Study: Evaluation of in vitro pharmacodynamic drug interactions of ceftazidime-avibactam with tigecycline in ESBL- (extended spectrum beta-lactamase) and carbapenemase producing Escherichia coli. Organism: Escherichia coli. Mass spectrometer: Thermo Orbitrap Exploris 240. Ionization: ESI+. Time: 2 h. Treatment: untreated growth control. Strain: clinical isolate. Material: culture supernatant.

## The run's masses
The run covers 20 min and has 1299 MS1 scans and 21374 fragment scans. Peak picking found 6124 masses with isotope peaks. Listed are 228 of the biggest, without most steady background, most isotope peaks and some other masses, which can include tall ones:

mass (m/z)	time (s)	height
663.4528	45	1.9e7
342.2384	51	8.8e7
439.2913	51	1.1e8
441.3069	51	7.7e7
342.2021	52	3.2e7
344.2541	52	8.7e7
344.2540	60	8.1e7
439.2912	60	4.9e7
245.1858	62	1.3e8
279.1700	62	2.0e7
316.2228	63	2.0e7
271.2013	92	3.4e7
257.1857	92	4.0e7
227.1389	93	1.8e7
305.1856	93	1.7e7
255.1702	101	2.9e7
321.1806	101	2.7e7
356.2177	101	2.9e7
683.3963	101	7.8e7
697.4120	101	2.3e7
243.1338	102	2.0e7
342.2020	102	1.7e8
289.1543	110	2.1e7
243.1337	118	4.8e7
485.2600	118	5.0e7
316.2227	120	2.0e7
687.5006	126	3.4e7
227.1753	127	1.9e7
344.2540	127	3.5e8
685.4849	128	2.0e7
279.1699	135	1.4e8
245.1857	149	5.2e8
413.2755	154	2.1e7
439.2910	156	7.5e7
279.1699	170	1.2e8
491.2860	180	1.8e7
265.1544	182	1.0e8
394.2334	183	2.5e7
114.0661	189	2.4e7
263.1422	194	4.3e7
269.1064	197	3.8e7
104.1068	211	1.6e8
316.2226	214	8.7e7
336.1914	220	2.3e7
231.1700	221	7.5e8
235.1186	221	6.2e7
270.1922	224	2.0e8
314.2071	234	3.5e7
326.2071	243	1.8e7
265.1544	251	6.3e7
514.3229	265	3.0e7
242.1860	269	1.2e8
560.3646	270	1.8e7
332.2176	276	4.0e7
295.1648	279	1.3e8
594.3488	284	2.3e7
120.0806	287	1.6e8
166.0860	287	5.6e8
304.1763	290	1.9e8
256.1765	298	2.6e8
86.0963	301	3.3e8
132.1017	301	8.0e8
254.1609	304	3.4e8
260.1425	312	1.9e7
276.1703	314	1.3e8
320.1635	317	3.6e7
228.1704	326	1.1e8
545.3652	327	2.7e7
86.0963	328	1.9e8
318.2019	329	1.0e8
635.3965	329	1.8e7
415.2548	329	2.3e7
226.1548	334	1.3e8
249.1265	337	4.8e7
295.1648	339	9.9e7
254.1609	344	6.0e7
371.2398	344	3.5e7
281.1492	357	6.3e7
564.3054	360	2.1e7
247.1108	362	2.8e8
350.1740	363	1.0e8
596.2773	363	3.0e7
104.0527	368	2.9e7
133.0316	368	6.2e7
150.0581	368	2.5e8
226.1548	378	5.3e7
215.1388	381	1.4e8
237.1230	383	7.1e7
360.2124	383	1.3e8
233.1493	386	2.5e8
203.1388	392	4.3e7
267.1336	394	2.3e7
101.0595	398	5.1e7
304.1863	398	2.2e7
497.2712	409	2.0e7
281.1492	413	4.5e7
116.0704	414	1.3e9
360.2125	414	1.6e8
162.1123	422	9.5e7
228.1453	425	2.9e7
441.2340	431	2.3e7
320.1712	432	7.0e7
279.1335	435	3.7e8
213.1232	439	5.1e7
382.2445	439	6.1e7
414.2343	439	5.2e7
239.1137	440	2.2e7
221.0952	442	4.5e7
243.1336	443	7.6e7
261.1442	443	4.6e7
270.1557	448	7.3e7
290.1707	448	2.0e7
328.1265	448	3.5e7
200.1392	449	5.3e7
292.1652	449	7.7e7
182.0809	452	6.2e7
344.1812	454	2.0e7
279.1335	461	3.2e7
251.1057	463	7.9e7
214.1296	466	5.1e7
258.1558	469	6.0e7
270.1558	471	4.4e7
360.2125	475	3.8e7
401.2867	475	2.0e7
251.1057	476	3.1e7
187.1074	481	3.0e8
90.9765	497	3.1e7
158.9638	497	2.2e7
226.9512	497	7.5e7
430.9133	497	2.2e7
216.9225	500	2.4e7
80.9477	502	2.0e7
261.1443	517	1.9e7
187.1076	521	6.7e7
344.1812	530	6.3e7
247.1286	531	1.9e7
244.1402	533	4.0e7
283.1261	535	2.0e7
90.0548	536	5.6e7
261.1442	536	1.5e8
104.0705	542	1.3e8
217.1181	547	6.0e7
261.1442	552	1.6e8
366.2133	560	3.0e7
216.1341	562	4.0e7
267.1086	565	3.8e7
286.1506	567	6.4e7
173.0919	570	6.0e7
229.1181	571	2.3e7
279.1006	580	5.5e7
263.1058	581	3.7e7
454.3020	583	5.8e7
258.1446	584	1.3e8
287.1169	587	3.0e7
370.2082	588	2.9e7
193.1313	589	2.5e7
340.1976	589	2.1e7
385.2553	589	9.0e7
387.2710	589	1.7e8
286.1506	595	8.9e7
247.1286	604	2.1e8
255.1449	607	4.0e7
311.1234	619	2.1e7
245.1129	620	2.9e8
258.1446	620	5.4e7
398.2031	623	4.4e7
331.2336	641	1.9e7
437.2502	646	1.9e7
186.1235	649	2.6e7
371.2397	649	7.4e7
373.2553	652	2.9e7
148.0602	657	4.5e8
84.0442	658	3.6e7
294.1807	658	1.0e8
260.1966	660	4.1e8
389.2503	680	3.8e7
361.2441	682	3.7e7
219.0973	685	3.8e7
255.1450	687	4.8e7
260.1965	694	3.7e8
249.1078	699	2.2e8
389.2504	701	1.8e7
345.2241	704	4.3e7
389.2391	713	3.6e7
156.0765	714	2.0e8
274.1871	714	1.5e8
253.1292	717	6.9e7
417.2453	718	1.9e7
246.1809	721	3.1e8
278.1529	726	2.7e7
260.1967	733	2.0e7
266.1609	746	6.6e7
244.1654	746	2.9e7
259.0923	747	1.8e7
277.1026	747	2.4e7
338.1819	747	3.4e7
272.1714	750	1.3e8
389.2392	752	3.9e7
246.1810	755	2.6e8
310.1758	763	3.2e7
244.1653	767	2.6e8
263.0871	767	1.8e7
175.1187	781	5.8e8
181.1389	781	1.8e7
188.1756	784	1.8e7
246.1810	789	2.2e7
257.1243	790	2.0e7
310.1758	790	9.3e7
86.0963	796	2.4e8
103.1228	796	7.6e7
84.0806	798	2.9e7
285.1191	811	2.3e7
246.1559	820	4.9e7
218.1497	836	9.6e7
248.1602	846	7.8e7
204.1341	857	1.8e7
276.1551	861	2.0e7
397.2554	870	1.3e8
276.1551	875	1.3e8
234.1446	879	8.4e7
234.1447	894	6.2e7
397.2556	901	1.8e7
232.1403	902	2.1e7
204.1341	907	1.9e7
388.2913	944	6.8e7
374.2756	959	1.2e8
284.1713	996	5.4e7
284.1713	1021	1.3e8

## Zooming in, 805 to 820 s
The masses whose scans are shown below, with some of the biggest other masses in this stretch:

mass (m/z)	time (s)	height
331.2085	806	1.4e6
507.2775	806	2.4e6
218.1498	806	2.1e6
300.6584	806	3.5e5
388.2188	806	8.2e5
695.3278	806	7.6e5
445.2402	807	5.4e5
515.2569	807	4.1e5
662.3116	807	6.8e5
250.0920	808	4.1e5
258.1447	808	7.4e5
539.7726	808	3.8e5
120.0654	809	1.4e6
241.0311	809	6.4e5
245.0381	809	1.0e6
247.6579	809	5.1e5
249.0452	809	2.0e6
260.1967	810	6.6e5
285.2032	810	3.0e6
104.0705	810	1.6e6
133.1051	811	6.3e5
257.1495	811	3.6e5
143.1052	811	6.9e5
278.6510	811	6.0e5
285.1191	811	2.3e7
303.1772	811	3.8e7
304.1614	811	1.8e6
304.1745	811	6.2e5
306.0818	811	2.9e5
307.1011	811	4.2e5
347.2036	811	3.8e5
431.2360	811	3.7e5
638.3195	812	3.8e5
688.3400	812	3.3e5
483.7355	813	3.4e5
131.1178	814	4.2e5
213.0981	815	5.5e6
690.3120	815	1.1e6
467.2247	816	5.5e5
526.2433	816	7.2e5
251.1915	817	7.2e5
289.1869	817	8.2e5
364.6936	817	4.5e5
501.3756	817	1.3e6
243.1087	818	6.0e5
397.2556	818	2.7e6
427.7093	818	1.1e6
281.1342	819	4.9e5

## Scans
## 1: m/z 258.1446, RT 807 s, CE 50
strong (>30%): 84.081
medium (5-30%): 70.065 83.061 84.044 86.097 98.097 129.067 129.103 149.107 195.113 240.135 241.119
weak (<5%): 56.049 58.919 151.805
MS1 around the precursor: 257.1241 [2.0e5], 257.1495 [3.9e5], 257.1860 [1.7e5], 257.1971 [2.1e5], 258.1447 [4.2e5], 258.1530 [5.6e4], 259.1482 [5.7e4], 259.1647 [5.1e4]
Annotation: The ion is C11H20N3O4+. Class: Carboxylic acids and derivatives.
Candidates, with the chance of each:
- PyroGlu-Lys, NCCCCC(NC(=O)C1CCC(=O)N1)C(=O)O as [M+H]+, p=0.07
- gamma-Glutamyllysine, NCCCCC(NC(=O)CCC(N)C(=O)O)C(=O)O as [M+H-H2O]+, p=0.04
- other, p=0.89
Peak assignments:
- 241.119 C11H17N2O4+ loss of NH3
- 240.135 C11H18N3O3+ loss of H2O
- 195.113 C10H15N2O2+ loss of CH5NO2
- 149.107 C9H13N2+
- 129.103 C6H13N2O+
- 129.067 C5H9N2O2+
- 98.097 C6H12N+
- 86.097 C5H12N+
- 84.081 C5H10N+
- 84.044 C4H6NO+
- 83.061 C4H7N2+
- 70.065 C4H8N+
- 56.049 C3H6N+

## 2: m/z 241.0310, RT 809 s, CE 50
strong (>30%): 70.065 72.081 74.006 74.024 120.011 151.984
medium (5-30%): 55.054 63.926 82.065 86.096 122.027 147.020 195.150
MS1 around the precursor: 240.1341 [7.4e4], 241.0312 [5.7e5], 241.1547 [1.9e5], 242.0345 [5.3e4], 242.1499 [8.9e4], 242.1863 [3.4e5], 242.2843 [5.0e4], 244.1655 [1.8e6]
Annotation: Best structure, with high confidence: Cystine, NC(CSSCC(N)C(=O)O)C(=O)O (C6H12N2O4S2, [M+H]+). Class: Carboxylic acids and derivatives.
Candidates for C6H12N2O4S2 [M+H]+, with the chance of each:
- Cystine, NC(CSSCC(N)C(=O)O)C(=O)O, p=0.93
- other, p=0.07
Peak assignments:
- 151.984 C3H6NO2S2+ loss of C3H7NO2
- 122.027 C3H8NO2S+
- 120.011 C3H6NO2S+
- 86.096 C5H12N+
- 82.065 C5H8N+
- 74.024 C2H4NO2+
- 74.006 C2H4NS+
- 72.081 C4H10N+
- 70.065 C4H8N+
- 55.054 C4H7+

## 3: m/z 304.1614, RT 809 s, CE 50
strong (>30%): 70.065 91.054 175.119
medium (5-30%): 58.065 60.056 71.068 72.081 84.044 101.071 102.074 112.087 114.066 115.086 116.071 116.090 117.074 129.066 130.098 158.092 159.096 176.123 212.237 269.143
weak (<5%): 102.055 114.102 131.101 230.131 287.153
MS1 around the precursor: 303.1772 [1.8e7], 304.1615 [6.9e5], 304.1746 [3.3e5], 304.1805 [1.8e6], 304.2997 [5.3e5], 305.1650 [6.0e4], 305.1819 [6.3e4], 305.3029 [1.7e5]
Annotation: C11H22N5O5+; most likely C11H21N5O5 as [M+H]+. No structure assigned.
Peak assignments:
- 175.119 C6H15N4O2+
- 158.092 C6H12N3O2+
- 130.098 C5H12N3O+
- 129.066 C5H9N2O2+
- 116.071 C5H10NO2+
- 115.086 C5H11N2O+
- 114.102 C5H12N3+
- 114.066 C4H8N3O+
- 112.087 C5H10N3+
- 102.055 C4H8NO2+
- 101.071 C4H9N2O+
- 91.054 C7H7+
- 84.044 C4H6NO+
- 72.081 C4H10N+
- 70.065 C4H8N+
- 58.065 C3H8N+

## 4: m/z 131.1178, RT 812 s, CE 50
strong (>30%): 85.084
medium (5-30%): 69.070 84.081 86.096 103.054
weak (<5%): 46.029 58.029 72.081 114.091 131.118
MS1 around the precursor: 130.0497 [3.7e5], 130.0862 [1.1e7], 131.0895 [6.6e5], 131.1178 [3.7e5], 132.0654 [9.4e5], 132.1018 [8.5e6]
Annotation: The ion is C6H15N2O+. Some main peaks are unassigned, so the spectrum may be mixed. The spectrum may be mixed.

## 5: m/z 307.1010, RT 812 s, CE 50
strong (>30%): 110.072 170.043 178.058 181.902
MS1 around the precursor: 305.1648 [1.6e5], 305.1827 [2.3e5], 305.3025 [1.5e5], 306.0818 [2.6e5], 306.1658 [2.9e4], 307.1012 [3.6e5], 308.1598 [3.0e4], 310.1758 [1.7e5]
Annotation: C11H16N4NaO5+; most likely C11H16N4O5 as [M+Na]+. No structure assigned. Class: Carboxylic acids and derivatives. This ion alone may not settle the call.
Peak assignments:
- 178.058 C6H9N3NaO2+

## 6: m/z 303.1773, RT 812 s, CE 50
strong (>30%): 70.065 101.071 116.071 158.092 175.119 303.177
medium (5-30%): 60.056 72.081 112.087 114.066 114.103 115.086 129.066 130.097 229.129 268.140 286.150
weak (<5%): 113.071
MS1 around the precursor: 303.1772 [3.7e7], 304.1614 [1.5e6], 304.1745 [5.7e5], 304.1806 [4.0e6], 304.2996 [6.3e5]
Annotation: The ion is C11H23N6O4+. Class: Polypeptides.
Peak assignments:
- 303.177 C11H23N6O4+ precursor
- 286.150 C11H20N5O4+ loss of NH3
- 268.140 C11H18N5O3+ loss of H2O + NH3
- 229.129 C9H17N4O3+ loss of C2H6N2O
- 175.119 C6H15N4O2+
- 158.092 C6H12N3O2+
- 130.097 C5H12N3O+
- 129.066 C5H9N2O2+
- 116.071 C5H10NO2+
- 115.086 C5H11N2O+
- 114.103 C5H12N3+
- 114.066 C4H8N3O+
- 112.087 C5H10N3+
- 101.071 C4H9N2O+
- 72.081 C4H10N+
- 70.065 C4H8N+

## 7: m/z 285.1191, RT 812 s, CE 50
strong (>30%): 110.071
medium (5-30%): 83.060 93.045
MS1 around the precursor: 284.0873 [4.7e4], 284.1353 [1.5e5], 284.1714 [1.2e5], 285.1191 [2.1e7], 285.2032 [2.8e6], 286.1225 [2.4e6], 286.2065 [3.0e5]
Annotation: Appears at about the same time as scan 5, and the two masses fit one molecule, C11H16N4O5, as [M+Na]+ there and [M+H]+ here. The ion is then C11H17N4O5+.
Peak assignments:
- 110.071 C5H8N3+
- 93.045 C5H5N2+
- 83.060 C4H7N2+

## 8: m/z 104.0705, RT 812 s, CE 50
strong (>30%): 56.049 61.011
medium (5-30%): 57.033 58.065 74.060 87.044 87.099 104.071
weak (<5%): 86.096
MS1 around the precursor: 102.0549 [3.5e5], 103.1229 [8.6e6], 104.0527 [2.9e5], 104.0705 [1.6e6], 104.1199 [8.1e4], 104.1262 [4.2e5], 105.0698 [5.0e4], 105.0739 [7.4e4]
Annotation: C4H10NO2+; most likely C4H9NO2 as [M+H]+. No structure assigned.
Candidates for C4H9NO2 [M+H]+, with the chance of each:
- (3-aminooxetan-3-yl)methanol, NC1(CO)COC1, p=0.11
- other, p=0.89
Peak assignments:
- 104.071 C4H10NO2+ precursor
- 87.044 C4H7O2+ loss of NH3
- 74.060 C3H8NO+ loss of CH2O
- 58.065 C3H8N+ loss of CH2O2
- 57.033 C3H5O+ loss of CH5NO
- 56.049 C3H6N+ loss of CH4O2

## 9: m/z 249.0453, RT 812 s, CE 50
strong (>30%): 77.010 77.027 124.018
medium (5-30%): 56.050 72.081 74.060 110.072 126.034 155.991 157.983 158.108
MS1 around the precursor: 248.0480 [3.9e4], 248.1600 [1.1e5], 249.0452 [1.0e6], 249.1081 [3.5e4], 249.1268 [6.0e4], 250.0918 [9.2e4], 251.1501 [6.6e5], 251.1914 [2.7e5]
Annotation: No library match. No confident formula. Small ions: 56.050 C3H6N+.

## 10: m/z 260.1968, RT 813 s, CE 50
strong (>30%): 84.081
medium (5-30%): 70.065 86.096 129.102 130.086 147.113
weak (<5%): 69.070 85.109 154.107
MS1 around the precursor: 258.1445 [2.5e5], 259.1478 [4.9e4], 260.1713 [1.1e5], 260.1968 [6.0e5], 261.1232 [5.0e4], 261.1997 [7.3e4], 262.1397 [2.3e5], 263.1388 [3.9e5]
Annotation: C12H26N3O3+; most likely C12H25N3O3 as [M+H]+. No structure assigned.
Peak assignments:
- 147.113 C6H15N2O2+
- 130.086 C6H12NO2+
- 129.102 C6H13N2O+
- 86.096 C5H12N+
- 84.081 C5H10N+
- 70.065 C4H8N+

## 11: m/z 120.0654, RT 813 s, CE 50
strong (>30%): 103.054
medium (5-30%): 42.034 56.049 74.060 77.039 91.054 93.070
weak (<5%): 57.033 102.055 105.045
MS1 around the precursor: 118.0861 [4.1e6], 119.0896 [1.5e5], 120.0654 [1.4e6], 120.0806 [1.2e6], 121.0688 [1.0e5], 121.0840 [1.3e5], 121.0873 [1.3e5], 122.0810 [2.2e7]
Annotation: The ion is C4H10NO3+.

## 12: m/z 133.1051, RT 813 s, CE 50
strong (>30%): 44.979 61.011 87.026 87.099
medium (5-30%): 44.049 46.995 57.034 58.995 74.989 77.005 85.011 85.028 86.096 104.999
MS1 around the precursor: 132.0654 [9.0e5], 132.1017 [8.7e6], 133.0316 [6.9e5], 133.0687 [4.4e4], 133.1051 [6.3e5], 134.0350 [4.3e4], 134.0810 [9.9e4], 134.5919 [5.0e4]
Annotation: The ion is C6H14NO2+. What was isolated is the M+1 isotope of that ion. The spectrum may be mixed.

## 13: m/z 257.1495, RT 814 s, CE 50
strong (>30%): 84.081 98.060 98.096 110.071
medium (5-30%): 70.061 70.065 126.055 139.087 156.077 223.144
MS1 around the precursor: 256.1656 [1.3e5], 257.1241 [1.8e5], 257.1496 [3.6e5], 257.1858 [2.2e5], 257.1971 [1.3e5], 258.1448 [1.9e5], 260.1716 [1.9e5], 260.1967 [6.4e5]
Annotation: C12H21N2O4+; most likely C12H20N2O4 as [M+H]+. No structure assigned. Class: Carboxylic acids and derivatives. The spectrum may be mixed.
Candidates for C12H20N2O4 [M+H]+, with the chance of each:
- CCC(C)C(NC(=O)CN1CCCC1=O)C(=O)O, p=0.10
- CC(C)CC(NC(=O)C1CCCN1C=O)C(=O)O (in silico), p=0.06
- CCC(C)C(NC(=O)C1CCCN1C=O)C(=O)O (in silico), p=0.05
- CC(C)CC(NC(=O)CN1CCCC1=O)C(=O)O, p=0.03
- other, p=0.76
Peak assignments:
- 139.087 C7H11N2O+
- 126.055 C6H8NO2+
- 98.096 C6H12N+
- 98.060 C5H8NO+
- 84.081 C5H10N+
- 70.065 C4H8N+

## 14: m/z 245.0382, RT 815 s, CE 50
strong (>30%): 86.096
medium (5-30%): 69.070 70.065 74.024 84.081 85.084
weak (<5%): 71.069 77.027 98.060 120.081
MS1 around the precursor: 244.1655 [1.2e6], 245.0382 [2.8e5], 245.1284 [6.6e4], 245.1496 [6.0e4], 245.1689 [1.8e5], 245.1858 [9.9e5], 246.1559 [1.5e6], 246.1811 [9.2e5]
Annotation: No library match. No confident formula. Small ions: 74.024 C2H4NO2+. The spectrum may be mixed.

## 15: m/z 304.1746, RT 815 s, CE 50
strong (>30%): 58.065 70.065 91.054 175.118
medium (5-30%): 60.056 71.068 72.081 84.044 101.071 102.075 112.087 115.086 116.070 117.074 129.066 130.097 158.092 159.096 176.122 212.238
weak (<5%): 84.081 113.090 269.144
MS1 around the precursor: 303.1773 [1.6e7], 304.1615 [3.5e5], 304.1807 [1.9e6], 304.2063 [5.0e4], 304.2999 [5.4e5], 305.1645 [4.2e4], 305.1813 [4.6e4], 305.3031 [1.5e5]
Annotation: Ion formula probably C14H26NO6+. The call may need more than this one scan. The spectrum may be mixed.
Peak assignments:
- 91.054 C7H7+

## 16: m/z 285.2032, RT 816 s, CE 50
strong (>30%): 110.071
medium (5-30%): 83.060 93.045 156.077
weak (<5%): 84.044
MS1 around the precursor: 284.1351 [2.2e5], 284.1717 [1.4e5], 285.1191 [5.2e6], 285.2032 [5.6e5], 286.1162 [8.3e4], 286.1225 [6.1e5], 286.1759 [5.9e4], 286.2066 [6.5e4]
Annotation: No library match. Formula candidates: C12H25N6O2+, score 0.56. If right, neutral C12H24N6O2, [M+H]+. Assuming C12H25N6O2+: peaks explained: 156.077 C6H10N3O2+, 110.071 C5H8N3+, 93.045 C5H5N2+, 83.060 C4H7N2+. The spectrum may be mixed.

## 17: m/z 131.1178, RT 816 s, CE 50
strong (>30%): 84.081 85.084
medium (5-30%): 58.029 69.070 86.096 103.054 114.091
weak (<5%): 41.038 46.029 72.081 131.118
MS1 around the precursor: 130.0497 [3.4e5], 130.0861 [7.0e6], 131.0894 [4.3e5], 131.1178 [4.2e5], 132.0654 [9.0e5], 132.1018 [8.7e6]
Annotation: The ion is C6H15N2O+. Some main peaks are unassigned, so the spectrum may be mixed. The spectrum may be mixed.

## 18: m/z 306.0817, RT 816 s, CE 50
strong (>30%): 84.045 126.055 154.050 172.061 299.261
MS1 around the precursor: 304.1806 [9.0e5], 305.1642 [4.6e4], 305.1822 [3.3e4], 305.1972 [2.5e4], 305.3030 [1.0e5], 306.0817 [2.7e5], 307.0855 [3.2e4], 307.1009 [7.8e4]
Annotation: The ion is C11H16NO9+.
Candidates for C11H15NO9 [M+H]+, with the chance of each:
- CC(=O)NC1C(O)OC(COC=O)C(OC=O)C1OC=O, p=0.28
- other, p=0.72
Peak assignments:
- 172.061 C7H10NO4+
- 154.050 C7H8NO3+
- 126.055 C6H8NO2+
- 84.045 C4H6NO+

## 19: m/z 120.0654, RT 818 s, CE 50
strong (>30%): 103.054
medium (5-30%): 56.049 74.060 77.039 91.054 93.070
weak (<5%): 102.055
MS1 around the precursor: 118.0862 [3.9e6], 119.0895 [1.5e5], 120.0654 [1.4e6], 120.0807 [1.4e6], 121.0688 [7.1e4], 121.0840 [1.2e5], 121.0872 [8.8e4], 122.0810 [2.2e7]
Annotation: The ion is C4H10NO3+.

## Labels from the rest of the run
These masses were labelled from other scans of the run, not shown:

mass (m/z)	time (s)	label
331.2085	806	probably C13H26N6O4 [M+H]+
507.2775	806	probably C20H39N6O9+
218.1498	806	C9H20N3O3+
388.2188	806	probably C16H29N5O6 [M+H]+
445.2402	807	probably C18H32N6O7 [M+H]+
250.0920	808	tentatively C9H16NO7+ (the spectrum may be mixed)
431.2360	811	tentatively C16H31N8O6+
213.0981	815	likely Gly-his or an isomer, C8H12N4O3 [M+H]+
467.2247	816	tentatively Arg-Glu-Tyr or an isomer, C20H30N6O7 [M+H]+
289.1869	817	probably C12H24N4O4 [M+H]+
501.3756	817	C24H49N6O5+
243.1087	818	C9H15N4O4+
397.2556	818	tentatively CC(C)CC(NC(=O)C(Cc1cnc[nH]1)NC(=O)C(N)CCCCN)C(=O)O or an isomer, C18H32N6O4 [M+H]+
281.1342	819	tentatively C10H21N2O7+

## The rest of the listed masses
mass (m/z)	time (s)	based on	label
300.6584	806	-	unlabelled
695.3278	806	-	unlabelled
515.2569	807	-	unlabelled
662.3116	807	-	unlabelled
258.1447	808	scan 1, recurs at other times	C11H20N3O4+ (perhaps background, or a peak's tail)
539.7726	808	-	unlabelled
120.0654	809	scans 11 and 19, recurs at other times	probably C4H10NO3+ (perhaps background, or a peak's tail)
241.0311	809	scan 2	Cystine, C6H12N2O4S2 [M+H]+
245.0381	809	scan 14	unlabelled
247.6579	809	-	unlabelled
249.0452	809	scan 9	unlabelled
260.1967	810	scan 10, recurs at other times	probably C12H25N3O3 [M+H]+ (perhaps background, or a peak's tail)
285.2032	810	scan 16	unlabelled
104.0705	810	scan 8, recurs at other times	probably C4H9NO2 [M+H]+ (perhaps background, or a peak's tail)
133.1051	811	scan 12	perhaps an isotope peak of C6H14NO2+
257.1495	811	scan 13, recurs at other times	probably C12H20N2O4 [M+H]+ (the spectrum may be mixed) (perhaps background, or a peak's tail)
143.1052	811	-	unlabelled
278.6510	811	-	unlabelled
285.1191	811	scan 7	probably C11H16N4O5 [M+H]+
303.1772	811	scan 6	C11H23N6O4+
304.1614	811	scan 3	probably C11H21N5O5 [M+H]+
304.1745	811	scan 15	tentatively C14H26NO6+ (the spectrum may be mixed)
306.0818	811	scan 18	C11H16NO9+
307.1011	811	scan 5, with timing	probably [M+Na]+ of the molecule that gives 285.1191 (C11H16N4O5)
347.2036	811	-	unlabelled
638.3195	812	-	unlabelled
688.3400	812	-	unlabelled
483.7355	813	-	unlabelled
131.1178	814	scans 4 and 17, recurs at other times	probably C6H15N2O+ (the spectrum may be mixed) (perhaps background, or a peak's tail)
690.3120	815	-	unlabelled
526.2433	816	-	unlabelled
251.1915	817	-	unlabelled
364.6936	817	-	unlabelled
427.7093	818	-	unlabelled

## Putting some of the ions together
- At 811 s, 2 masses probably come from one molecule, C11H16N4O5: 285.1191 [M+H]+ and 307.1011 [M+Na]+.